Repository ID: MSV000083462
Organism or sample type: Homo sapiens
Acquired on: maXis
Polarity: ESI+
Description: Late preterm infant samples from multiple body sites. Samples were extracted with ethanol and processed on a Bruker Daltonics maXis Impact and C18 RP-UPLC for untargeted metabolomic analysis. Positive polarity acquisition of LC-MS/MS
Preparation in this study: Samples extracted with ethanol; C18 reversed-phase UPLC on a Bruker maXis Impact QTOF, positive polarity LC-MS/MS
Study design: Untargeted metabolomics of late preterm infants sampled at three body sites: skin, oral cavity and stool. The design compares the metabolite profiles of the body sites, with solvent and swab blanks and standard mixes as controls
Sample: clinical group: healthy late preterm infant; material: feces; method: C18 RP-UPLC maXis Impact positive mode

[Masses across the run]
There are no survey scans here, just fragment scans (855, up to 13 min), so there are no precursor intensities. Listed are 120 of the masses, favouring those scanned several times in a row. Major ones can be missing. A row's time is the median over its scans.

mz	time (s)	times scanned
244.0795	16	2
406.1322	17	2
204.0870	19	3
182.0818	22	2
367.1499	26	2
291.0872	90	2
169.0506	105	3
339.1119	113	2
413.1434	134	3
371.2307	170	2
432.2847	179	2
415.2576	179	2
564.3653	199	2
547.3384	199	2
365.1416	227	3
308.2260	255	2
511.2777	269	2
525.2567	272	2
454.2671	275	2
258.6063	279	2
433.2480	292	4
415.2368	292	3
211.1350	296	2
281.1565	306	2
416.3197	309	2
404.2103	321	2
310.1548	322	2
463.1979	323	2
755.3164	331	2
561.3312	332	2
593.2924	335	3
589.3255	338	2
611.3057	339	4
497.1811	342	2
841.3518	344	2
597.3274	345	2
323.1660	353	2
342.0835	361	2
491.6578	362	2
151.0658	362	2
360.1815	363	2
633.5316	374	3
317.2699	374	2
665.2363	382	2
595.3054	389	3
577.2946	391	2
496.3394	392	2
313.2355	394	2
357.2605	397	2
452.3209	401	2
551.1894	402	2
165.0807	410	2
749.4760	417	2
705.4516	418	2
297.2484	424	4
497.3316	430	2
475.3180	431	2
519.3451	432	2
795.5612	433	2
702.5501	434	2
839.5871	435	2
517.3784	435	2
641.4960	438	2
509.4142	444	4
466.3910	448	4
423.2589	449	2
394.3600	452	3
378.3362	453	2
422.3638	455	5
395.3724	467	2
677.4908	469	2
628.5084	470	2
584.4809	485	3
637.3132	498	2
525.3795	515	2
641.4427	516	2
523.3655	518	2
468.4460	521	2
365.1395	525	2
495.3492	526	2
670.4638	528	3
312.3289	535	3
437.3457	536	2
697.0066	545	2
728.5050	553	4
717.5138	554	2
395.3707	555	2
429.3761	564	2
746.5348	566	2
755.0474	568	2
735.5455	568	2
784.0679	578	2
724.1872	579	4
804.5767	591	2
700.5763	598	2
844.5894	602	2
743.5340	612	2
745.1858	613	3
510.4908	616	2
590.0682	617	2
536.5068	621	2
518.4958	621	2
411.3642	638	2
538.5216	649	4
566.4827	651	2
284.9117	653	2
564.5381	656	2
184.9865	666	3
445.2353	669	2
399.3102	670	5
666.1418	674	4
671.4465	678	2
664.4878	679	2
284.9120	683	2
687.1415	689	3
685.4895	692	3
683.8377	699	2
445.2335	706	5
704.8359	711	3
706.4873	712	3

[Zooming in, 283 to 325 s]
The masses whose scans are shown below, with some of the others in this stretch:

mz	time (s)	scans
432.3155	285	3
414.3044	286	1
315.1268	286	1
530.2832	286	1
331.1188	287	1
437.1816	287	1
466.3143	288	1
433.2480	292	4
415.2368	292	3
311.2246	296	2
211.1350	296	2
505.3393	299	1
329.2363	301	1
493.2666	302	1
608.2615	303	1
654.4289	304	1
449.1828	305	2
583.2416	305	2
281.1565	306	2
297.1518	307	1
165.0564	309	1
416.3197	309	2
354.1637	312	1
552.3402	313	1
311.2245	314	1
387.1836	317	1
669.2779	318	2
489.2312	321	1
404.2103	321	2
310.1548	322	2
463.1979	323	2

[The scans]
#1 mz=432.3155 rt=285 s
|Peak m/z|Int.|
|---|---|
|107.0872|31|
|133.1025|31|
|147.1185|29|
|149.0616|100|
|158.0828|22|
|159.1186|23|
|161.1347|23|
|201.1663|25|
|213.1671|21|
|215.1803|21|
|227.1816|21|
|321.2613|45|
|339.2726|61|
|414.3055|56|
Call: [M+H-H2O]+ of C26H43NO5; best candidate, uncertain: glycodeoxycholic acid, CC(CCC(=O)NCC(=O)O)C1CCC2C3CCC4CC(O)CCC4(C)C3CC(O)C12C. Likely class: Steroids and steroid derivatives.
Chance of each structure for C26H43NO5 [M+H-H2O]+:
  glycodeoxycholic acid, CC(CCC(=O)NCC(=O)O)C1CCC2C3CCC4CC(O)CCC4(C)C3CC(O)C12C (57%)
  Glycoursodeoxycholic acid, CC(CCC(=O)NCC(=O)O)C1CCC2C3C(O)CC4CC(O)CCC4(C)C3CCC12C (7%)
  not listed (36%)
Peaks:
  414.3055: C26H40NO3+ loss of H2O
  339.2726: C24H35O+ loss of C2H7NO3
  321.2613: C24H33+
  227.1816: C17H23+
  215.1803: C16H23+
  213.1671: C16H21+
  201.1663: C15H21+
  161.1347: C12H17+
  159.1186: C12H15+
  158.0828: C7H12NO3+
  149.0616: C9H9O2+
  147.1185: C11H15+
  133.1025: C10H13+
  107.0872: C8H11+

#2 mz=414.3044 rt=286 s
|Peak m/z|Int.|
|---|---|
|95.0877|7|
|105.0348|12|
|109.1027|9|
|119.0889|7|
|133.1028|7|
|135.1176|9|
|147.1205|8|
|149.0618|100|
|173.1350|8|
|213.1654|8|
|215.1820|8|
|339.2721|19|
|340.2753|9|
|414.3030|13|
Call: Comes out with scan 1, and the two masses fit one molecule, C26H43NO5, as [M+H-H2O]+ there and [M+H-2H2O]+ here. That would make the ion C26H40NO3+.
Peaks:
  414.3030: C26H40NO3+ precursor
  339.2721: C24H35O+ loss of C2H5NO2
  215.1820: C16H23+
  213.1654: C16H21+
  173.1350: C13H17+
  149.0618: C9H9O2+
  135.1176: C10H15+
  133.1028: C10H13+
  109.1027: C8H13+
  105.0348: C7H5O+

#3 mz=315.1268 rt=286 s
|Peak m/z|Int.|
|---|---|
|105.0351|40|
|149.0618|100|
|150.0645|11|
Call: Likely Diethylene glycol dibenzoate, O=C(OCCOCCOC(=O)c1ccccc1)c1ccccc1 or a close isomer (C18H18O5, [M+H]+).
Chance of each structure for C18H18O5 [M+H]+:
  Diethylene glycol dibenzoate, O=C(OCCOCCOC(=O)c1ccccc1)c1ccccc1 (48%)
  not listed (52%)
Peaks:
  149.0618: C9H9O2+
  105.0351: C7H5O+

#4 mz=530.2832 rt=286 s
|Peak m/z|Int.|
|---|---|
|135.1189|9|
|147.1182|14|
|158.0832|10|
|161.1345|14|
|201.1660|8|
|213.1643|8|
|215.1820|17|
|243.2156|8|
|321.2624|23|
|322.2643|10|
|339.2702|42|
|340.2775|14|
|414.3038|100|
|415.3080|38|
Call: Likely glycodeoxycholic acid 3-sulfate, CC(CCC(=O)NCC(=O)O)C1CCC2C3CCC4CC(OS(=O)(=O)O)CCC4(C)C3CC(O)C12C or a close isomer (C26H43NO8S, [M+H]+). Likely class: Steroids and steroid derivatives.
Chance of each structure for C26H43NO8S [M+H]+:
  glycodeoxycholic acid 3-sulfate, CC(CCC(=O)NCC(=O)O)C1CCC2C3CCC4CC(OS(=O)(=O)O)CCC4(C)C3CC(O)C12C (16%)
  CC(CCC(=O)NCC(=O)O)C1CCC2C3C(O)CC4CC(OS(=O)(=O)O)CCC4(C)C3CCC12C (6%)
  not listed (78%)
Peaks:
  414.3038: C23H44NO3S+
  339.2702: C24H35O+
  243.2156: C15H31S+
  215.1820: C16H23+
  213.1643: C16H21+
  201.1660: C15H21+
  161.1345: C12H17+
  158.0832: C7H12NO3+
  147.1182: C11H15+
  135.1189: C10H15+

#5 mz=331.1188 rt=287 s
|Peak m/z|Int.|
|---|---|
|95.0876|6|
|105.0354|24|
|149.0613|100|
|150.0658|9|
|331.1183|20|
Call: Likely formula C18H18O6 ([M+H]+, ion C18H19O6+).
Chance of each structure for C18H18O6 [M+H]+:
  O=C(OCCOOCCOC(=O)c1ccccc1)c1ccccc1 (in silico) (11%)
  O=C(OCCOCCOC(=O)c1ccccc1O)c1ccccc1 (in silico) (4%)
  not listed (85%)
Peaks:
  331.1183: C18H19O6+ precursor
  149.0613: C9H9O2+
  105.0354: C7H5O+
  95.0876: C7H11+

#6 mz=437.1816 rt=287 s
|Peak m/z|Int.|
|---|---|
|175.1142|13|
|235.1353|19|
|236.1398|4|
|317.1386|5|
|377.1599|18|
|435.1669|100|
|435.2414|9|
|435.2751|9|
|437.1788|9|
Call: Likely formula C20H30O9 ([M+Na]+, ion C20H30NaO9+).

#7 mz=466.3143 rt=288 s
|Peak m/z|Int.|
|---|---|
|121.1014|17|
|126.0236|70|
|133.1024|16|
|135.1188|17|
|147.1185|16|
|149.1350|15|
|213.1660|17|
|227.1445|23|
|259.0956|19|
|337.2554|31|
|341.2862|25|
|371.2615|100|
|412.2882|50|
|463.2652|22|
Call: Likely formula C26H43NO6 ([M+H]+, ion C26H44NO6+). Likely class: Steroids and steroid derivatives.
Chance of each structure for C26H43NO6 [M+H]+:
  CC(CCC(=O)NCC(=O)O)C1CCC2C3(O)CCC4CC(O)CCC4(C)C3CC(O)C12C (7%)
  glycocholic acid, CC(CCC(=O)NCC(=O)O)C1CCC2C3C(O)CC4CC(O)CCC4(C)C3CC(O)C12C (4%)
  glycohyocholic acid, CC(CCC(=O)NCC(=O)O)C1CCC2C3C(O)C(O)C4CC(O)CCC4(C)C3CCC12C (3%)
  not listed (86%)
Peaks:
  412.2882: C26H38NO3+ loss of 3 H2O
  371.2615: C24H35O3+
  341.2862: C24H37O+
  337.2554: C24H33O+
  227.1445: C16H19O+
  213.1660: C16H21+
  149.1350: C11H17+
  147.1185: C11H15+
  135.1188: C10H15+
  133.1024: C10H13+
  121.1014: C9H13+

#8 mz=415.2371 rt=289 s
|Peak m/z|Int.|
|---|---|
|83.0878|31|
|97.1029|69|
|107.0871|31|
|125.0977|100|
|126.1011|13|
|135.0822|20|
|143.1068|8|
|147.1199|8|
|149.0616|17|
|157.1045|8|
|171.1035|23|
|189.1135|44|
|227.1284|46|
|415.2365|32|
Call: Tentative composition C21H35O8+.
Peaks:
  415.2365: C21H35O8+ precursor
  227.1284: C12H19O4+
  189.1135: C9H17O4+
  171.1035: C9H15O3+
  149.0616: C9H9O2+
  143.1068: C8H15O2+
  135.0822: C9H11O+
  125.0977: C8H13O+
  107.0871: C8H11+
  97.1029: C7H13+

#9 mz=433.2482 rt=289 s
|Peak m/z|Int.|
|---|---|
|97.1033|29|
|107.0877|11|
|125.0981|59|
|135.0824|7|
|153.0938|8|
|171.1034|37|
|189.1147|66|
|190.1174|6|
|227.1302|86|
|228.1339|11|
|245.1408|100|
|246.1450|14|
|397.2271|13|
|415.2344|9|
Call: Probably not a sample metabolite as such: magnesium adduct ion, MgC18H39N3O5S+.

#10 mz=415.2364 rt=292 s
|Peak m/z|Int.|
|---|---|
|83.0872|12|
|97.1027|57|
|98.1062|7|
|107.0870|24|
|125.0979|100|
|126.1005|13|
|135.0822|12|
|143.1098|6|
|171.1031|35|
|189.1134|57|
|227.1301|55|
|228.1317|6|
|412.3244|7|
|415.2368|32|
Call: Tentative composition C21H35O8+.
Peaks:
  415.2368: C21H35O8+ precursor
  227.1301: C12H19O4+
  189.1134: C9H17O4+
  171.1031: C9H15O3+
  135.0822: C9H11O+
  125.0979: C8H13O+
  107.0870: C8H11+
  97.1027: C7H13+
  83.0872: C6H11+

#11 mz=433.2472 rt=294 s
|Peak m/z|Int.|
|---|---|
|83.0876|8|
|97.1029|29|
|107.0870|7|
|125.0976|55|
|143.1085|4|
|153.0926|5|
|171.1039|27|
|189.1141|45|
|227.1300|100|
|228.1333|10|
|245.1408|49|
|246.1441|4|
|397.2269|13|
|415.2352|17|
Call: Probably not a sample metabolite as such: magnesium adduct ion, MgC18H39N3O5S+.

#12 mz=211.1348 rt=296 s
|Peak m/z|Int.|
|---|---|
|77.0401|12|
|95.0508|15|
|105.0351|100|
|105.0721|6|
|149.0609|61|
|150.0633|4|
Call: Tentative composition C12H19O3+. This scan alone may not settle the call.
Peaks:
  149.0609: C9H9O2+
  105.0351: C7H5O+
  95.0508: C6H7O+
  77.0401: C6H5+

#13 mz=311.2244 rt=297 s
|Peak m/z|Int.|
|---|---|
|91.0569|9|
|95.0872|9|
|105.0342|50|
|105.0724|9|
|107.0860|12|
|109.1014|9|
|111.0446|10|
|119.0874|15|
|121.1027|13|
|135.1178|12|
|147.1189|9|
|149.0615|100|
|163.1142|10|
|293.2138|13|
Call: Tentative composition C18H31O4+.
Peaks:
  293.2138: C18H29O3+ loss of H2O
  163.1142: C11H15O+
  149.0615: C9H9O2+
  147.1189: C11H15+
  135.1178: C10H15+
  121.1027: C9H13+
  119.0874: C9H11+
  111.0446: C6H7O2+
  109.1014: C8H13+
  107.0860: C8H11+
  105.0342: C7H5O+
  95.0872: C7H11+

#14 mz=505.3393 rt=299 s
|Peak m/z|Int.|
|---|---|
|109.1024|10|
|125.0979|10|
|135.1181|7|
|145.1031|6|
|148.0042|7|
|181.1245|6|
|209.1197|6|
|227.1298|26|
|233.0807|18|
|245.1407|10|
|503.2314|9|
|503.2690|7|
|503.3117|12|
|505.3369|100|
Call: By mass alone: 145.1031 C11H13+, 135.1181 C10H15+, 125.0979 C8H13O+, 109.1024 C8H13+. Formula: undetermined. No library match.

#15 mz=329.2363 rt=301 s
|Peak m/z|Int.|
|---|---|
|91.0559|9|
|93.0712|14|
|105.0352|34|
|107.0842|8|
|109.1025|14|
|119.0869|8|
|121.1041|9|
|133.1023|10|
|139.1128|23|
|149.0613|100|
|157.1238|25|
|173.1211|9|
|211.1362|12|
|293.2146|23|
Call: Tentatively the lipid FA 18:2;O3 (C18H32O5, [M+H]+).
Peaks:
  293.2146: C18H29O3+ loss of 2 H2O
  157.1238: C9H17O2+
  149.0613: C9H9O2+
  139.1128: C9H15O+
  133.1023: C10H13+
  119.0869: C9H11+
  109.1025: C8H13+
  105.0352: C7H5O+
  93.0712: C7H9+
  91.0559: C7H7+

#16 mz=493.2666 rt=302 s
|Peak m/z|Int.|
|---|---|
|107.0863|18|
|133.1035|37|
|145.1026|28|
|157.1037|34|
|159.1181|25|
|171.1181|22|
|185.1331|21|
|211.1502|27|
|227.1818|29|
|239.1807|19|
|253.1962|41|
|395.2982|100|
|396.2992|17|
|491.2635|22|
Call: By mass alone: 171.1181 C13H15+, 159.1181 C12H15+, 145.1026 C11H13+, 107.0863 C8H11+. Formula: undetermined. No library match. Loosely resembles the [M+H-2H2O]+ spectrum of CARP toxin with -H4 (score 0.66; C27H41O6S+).

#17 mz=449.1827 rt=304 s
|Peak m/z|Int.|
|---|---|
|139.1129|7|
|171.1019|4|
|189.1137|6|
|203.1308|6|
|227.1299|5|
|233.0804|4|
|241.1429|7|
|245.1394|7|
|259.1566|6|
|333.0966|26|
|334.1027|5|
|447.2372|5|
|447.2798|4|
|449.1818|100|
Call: Tentative composition C21H30NaO9+. This scan alone may not settle the call.
Peaks:
  449.1818: C21H30NaO9+ precursor
  333.0966: C15H18NaO7+
  259.1566: C13H23O5+
  227.1299: C12H19O4+
  203.1308: C10H19O4+
  189.1137: C9H17O4+
  171.1019: C9H15O3+
  139.1129: C9H15O+

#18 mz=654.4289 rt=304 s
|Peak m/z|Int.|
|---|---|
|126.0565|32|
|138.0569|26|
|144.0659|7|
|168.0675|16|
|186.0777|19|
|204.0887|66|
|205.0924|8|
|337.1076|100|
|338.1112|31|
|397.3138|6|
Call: Likely formula C35H59NO10 ([M+H]+, ion C35H60NO10+). Likely class: Steroids and steroid derivatives.
Chance of each structure for C35H59NO10 [M+H]+:
  CC(=O)NC1C(OC2CC3CC(O)CCC3(C)C3CC(O)C4(C)C(C(C)CCCC(C)C(=O)O)CCC4C23)OC(CO)C(O)C1O (in silico) (7%)
  CC(=O)NC1C(OC2CCC3(C)C(C2)CC(O)C2C3CC(O)C3(C)C(C(C)CCCC(C)C(=O)O)CCC23)OC(CO)C(O)C1O (in silico) (5%)
  CC(=O)NC1C(OC2CC3C(C(O)CC4CC(O)CCC43C)C3CCC(C(C)CCCC(C)C(=O)O)C23C)OC(CO)C(O)C1O (in silico) (5%)
  not listed (83%)
Peaks:
  397.3138: C27H41O2+
  337.1076: C20H17O5+
  204.0887: C8H14NO5+
  186.0777: C8H12NO4+
  168.0675: C8H10NO3+
  144.0659: C6H10NO3+
  138.0569: C7H8NO2+
  126.0565: C6H8NO2+

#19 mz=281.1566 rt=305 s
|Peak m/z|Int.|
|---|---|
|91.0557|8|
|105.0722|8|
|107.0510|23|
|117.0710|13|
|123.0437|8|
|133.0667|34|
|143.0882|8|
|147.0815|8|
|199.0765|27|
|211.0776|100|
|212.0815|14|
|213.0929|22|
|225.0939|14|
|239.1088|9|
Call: Likely formula C19H20O2 ([M+H]+, ion C19H21O2+).
Chance of each structure for C19H20O2 [M+H]+:
  Oc1ccc2cc1Oc1ccc(cc1)CCCC=CCC2 (47%)
  not listed (53%)
Peaks:
  239.1088: C16H15O2+ loss of C3H6
  225.0939: C15H13O2+ loss of C4H8
  213.0929: C14H13O2+ loss of C5H8
  211.0776: C14H11O2+ loss of C5H10
  199.0765: C13H11O2+ loss of C6H10
  147.0815: C10H11O+
  133.0667: C9H9O+
  123.0437: C7H7O2+
  117.0710: C9H9+
  107.0510: C7H7O+
  91.0557: C7H7+

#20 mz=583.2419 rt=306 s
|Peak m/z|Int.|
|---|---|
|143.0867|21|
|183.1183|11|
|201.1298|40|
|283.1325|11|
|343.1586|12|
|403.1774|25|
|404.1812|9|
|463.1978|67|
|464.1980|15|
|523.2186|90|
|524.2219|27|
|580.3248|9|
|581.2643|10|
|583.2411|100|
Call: Tentative composition C26H40NaO13+. This scan alone may not settle the call.
Peaks:
  583.2411: C26H40NaO13+ precursor
  523.2186: C24H36NaO11+ loss of C2H4O2
  403.1774: C20H28NaO7+
  201.1298: C14H17O+
  183.1183: C14H15+
  143.0867: C11H11+

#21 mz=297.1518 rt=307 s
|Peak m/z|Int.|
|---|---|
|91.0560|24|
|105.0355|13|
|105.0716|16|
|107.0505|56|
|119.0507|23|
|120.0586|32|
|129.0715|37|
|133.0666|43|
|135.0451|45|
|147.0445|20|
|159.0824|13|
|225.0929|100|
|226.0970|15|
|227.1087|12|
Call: Composition C19H21O3+; not identified further.
Peaks:
  227.1087: C15H15O2+ loss of C4H6O
  225.0929: C15H13O2+ loss of C4H8O
  159.0824: C11H11O+
  147.0445: C9H7O2+
  135.0451: C8H7O2+
  133.0666: C9H9O+
  129.0715: C10H9+
  119.0507: C8H7O+
  107.0505: C7H7O+
  105.0716: C8H9+
  105.0355: C7H5O+
  91.0560: C7H7+

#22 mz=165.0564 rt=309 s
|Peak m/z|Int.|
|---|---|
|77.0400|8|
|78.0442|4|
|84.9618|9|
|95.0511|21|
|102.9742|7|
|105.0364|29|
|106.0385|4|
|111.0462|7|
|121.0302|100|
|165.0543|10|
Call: Composition C9H9O3+; not identified further.
Peaks:
  165.0543: C9H9O3+ precursor
  121.0302: C7H5O2+ loss of C2H4O
  111.0462: C6H7O2+ loss of C3H2O
  95.0511: C6H7O+ loss of C3H2O2
  77.0400: C6H5+ loss of C3H4O3

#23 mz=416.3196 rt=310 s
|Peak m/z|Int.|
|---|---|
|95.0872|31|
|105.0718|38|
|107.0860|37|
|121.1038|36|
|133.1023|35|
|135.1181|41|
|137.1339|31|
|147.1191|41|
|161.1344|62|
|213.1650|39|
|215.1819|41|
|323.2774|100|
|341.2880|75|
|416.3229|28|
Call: Likely Glycolithocholic acid, CC(CCC(=O)NCC(=O)O)C1CCC2C3CCC4CC(O)CCC4(C)C3CCC12C or a close isomer (C26H43NO4, [M+H-H2O]+). Likely class: Steroids and steroid derivatives.
Chance of each structure:
  Glycolithocholic acid, CC(CCC(=O)NCC(=O)O)C1CCC2C3CCC4CC(O)CCC4(C)C3CCC12C as [M+H-H2O]+ (31%)
  CC(CCC(=O)NCC(=O)O)C1CCC2C3CCC4CC=CCC4(C)C3CCC12C as [M+H]+ (in silico) (3%)
  not listed (66%)
Peaks:
  416.3229: C26H42NO3+ precursor
  341.2880: C24H37O+ loss of C2H5NO2
  323.2774: C24H35+ loss of C2H7NO3
  215.1819: C16H23+
  213.1650: C16H21+
  161.1344: C12H17+
  147.1191: C11H15+
  137.1339: C10H17+
  135.1181: C10H15+
  133.1023: C10H13+
  107.0860: C8H11+
  105.0718: C8H9+
  95.0872: C7H11+

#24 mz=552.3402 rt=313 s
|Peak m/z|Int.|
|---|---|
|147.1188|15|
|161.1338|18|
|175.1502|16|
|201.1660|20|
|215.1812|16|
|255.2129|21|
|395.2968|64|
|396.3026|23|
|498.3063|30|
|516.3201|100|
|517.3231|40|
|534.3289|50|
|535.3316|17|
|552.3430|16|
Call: Tentative composition C30H50NO6S+. Likely class: Steroids and steroid derivatives.
Peaks:
  552.3430: C30H50NO6S+ precursor
  534.3289: C30H48NO5S+ loss of H2O
  516.3201: C30H46NO4S+ loss of 2 H2O
  498.3063: C30H44NO3S+ loss of 3 H2O
  255.2129: C19H27+
  215.1812: C16H23+
  201.1660: C15H21+
  175.1502: C13H19+
  161.1338: C12H17+
  147.1188: C11H15+

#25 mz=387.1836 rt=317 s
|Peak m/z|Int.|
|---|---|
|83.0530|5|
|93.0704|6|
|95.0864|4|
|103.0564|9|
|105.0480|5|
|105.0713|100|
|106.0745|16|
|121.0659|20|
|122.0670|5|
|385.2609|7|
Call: Likely formula C22H26O6 ([M+H]+, ion C22H27O6+).
Chance of each structure for C22H26O6 [M+H]+:
  Cc1ccc(C2OC3COC(c4ccc(C)cc4)OC3C(C(O)CO)O2)cc1 (51%)
  Cc1ccc(C2OCC(C3OC(c4ccc(C)cc4)OC3C(O)CO)O2)cc1 (5%)
  Cc1ccc(C2OCC(C(O)C(O)C3COC(c4ccc(C)cc4)O3)O2)cc1 (4%)
  not listed (40%)
Peaks:
  121.0659: C8H9O+
  105.0713: C8H9+
  103.0564: C8H7+
  95.0864: C7H11+
  93.0704: C7H9+

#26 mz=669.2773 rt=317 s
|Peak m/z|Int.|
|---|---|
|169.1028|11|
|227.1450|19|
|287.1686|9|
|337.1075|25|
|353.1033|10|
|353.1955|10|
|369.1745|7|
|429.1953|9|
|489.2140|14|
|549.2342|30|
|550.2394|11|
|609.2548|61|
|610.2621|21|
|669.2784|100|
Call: Tentative composition C30H46NaO15+.
Peaks:
  669.2784: C30H46NaO15+ precursor
  609.2548: C28H42NaO13+ loss of C2H4O2
  489.2140: C24H34NaO9+
  429.1953: C17H33O12+
  369.1745: C15H29O10+
  287.1686: C18H23O3+
  227.1450: C16H19O+
  169.1028: C13H13+

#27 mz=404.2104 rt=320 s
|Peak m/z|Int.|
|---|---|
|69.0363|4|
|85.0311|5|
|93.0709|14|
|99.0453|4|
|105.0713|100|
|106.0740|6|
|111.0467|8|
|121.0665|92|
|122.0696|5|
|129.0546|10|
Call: Comes out with scan 25, and the two masses fit one molecule, C22H26O6, as [M+H]+ there and [M+NH4]+ here. The ion is then C22H30NO6+.
Chance of each structure for C22H26O6 [M+NH4]+:
  Cc1ccc(C2OC3COC(c4ccc(C)cc4)OC3C(C(O)CO)O2)cc1 (47%)
  Cc1ccc(C2OCC(C(O)C(O)C3COC(c4ccc(C)cc4)O3)O2)cc1 (9%)
  Cc1ccccc1C1OC2COC(c3ccccc3C)OC2C(C(O)CO)O1 (4%)
  Cc1ccc(C2OCC(C3OC(c4ccc(C)cc4)OC3C(O)CO)O2)cc1 (3%)
  not listed (37%)
Peaks:
  129.0546: C6H9O3+
  121.0665: C8H9O+
  105.0713: C8H9+
  99.0453: C5H7O2+
  93.0709: C7H9+

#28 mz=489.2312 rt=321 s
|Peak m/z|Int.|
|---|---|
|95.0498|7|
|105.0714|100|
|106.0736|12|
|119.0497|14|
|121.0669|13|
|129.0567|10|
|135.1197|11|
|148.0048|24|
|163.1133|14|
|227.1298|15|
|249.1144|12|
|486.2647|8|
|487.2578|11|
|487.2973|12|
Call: By mass alone: 105.0714 C8H9+. Formula: undetermined. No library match.

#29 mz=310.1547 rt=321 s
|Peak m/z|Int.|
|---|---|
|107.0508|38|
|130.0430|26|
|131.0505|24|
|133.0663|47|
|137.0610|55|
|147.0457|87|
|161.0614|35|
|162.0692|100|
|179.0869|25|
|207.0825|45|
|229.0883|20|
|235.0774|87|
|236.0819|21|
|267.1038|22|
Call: Tentative formulas, best first: C18H20N3O2+, score 0.24. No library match.

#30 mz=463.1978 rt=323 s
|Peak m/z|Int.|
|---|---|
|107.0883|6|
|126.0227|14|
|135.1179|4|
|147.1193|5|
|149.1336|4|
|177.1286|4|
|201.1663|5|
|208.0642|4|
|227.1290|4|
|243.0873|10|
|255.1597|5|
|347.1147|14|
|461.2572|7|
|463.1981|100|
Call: Tentative composition C22H32NaO9+. This scan alone may not settle the call.
Peaks:
  463.1981: C22H32NaO9+ precursor
  347.1147: C16H20NaO7+
  201.1663: C15H21+
  177.1286: C12H17O+
  149.1336: C11H17+
  147.1193: C11H15+
  135.1179: C10H15+

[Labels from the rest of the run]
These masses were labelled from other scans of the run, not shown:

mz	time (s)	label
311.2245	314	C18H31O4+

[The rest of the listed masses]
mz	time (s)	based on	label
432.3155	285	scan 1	tentatively glycodeoxycholic acid, C26H43NO5 [M+H-H2O]+
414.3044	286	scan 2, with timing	probably [M+H-2H2O]+ of the molecule that gives 432.3155 (tentatively glycodeoxycholic acid)
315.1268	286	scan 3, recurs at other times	likely Diethylene glycol dibenzoate or an isomer, C18H18O5 [M+H]+, usually a lab contaminant (perhaps background, or a peak's tail)
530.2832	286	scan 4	likely glycodeoxycholic acid 3-sulfate or an isomer, C26H43NO8S [M+H]+
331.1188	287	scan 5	probably C18H18O6 [M+H]+
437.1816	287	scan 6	probably C20H30O9 [M+Na]+
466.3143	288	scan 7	probably C26H43NO6 [M+H]+
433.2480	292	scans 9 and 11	probably a magnesium adduct ion
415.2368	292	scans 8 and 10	tentatively C21H35O8+
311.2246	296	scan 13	tentatively C18H31O4+
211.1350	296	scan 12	tentatively C12H19O3+
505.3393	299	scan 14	unlabelled
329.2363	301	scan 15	tentatively FA 18:2;O3, C18H32O5 [M+H]+
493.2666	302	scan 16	unlabelled
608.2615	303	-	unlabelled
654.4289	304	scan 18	probably C35H59NO10 [M+H]+
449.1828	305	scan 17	tentatively C21H30NaO9+
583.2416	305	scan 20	tentatively C26H40NaO13+
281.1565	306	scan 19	probably C19H20O2 [M+H]+
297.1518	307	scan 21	C19H21O3+
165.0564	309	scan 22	C9H9O3+
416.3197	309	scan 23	likely Glycolithocholic acid or an isomer, C26H43NO4 [M+H-H2O]+
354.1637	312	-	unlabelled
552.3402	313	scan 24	tentatively C30H50NO6S+
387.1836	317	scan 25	probably C22H26O6 [M+H]+
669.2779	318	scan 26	tentatively C30H46NaO15+
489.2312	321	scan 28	unlabelled
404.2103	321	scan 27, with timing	probably [M+NH4]+ of the molecule that gives 387.1836 (C22H26O6)
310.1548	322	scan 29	unlabelled
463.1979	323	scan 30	tentatively C22H32NaO9+

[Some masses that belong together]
- At 285 s, 2 masses probably come from one molecule, tentatively glycodeoxycholic acid (C26H43NO5): 432.3155 [M+H-H2O]+ and 414.3044 [M+H-2H2O]+.
- At 317 s, 2 masses probably come from one molecule, C22H26O6: 387.1836 [M+H]+ and 404.2103 [M+NH4]+.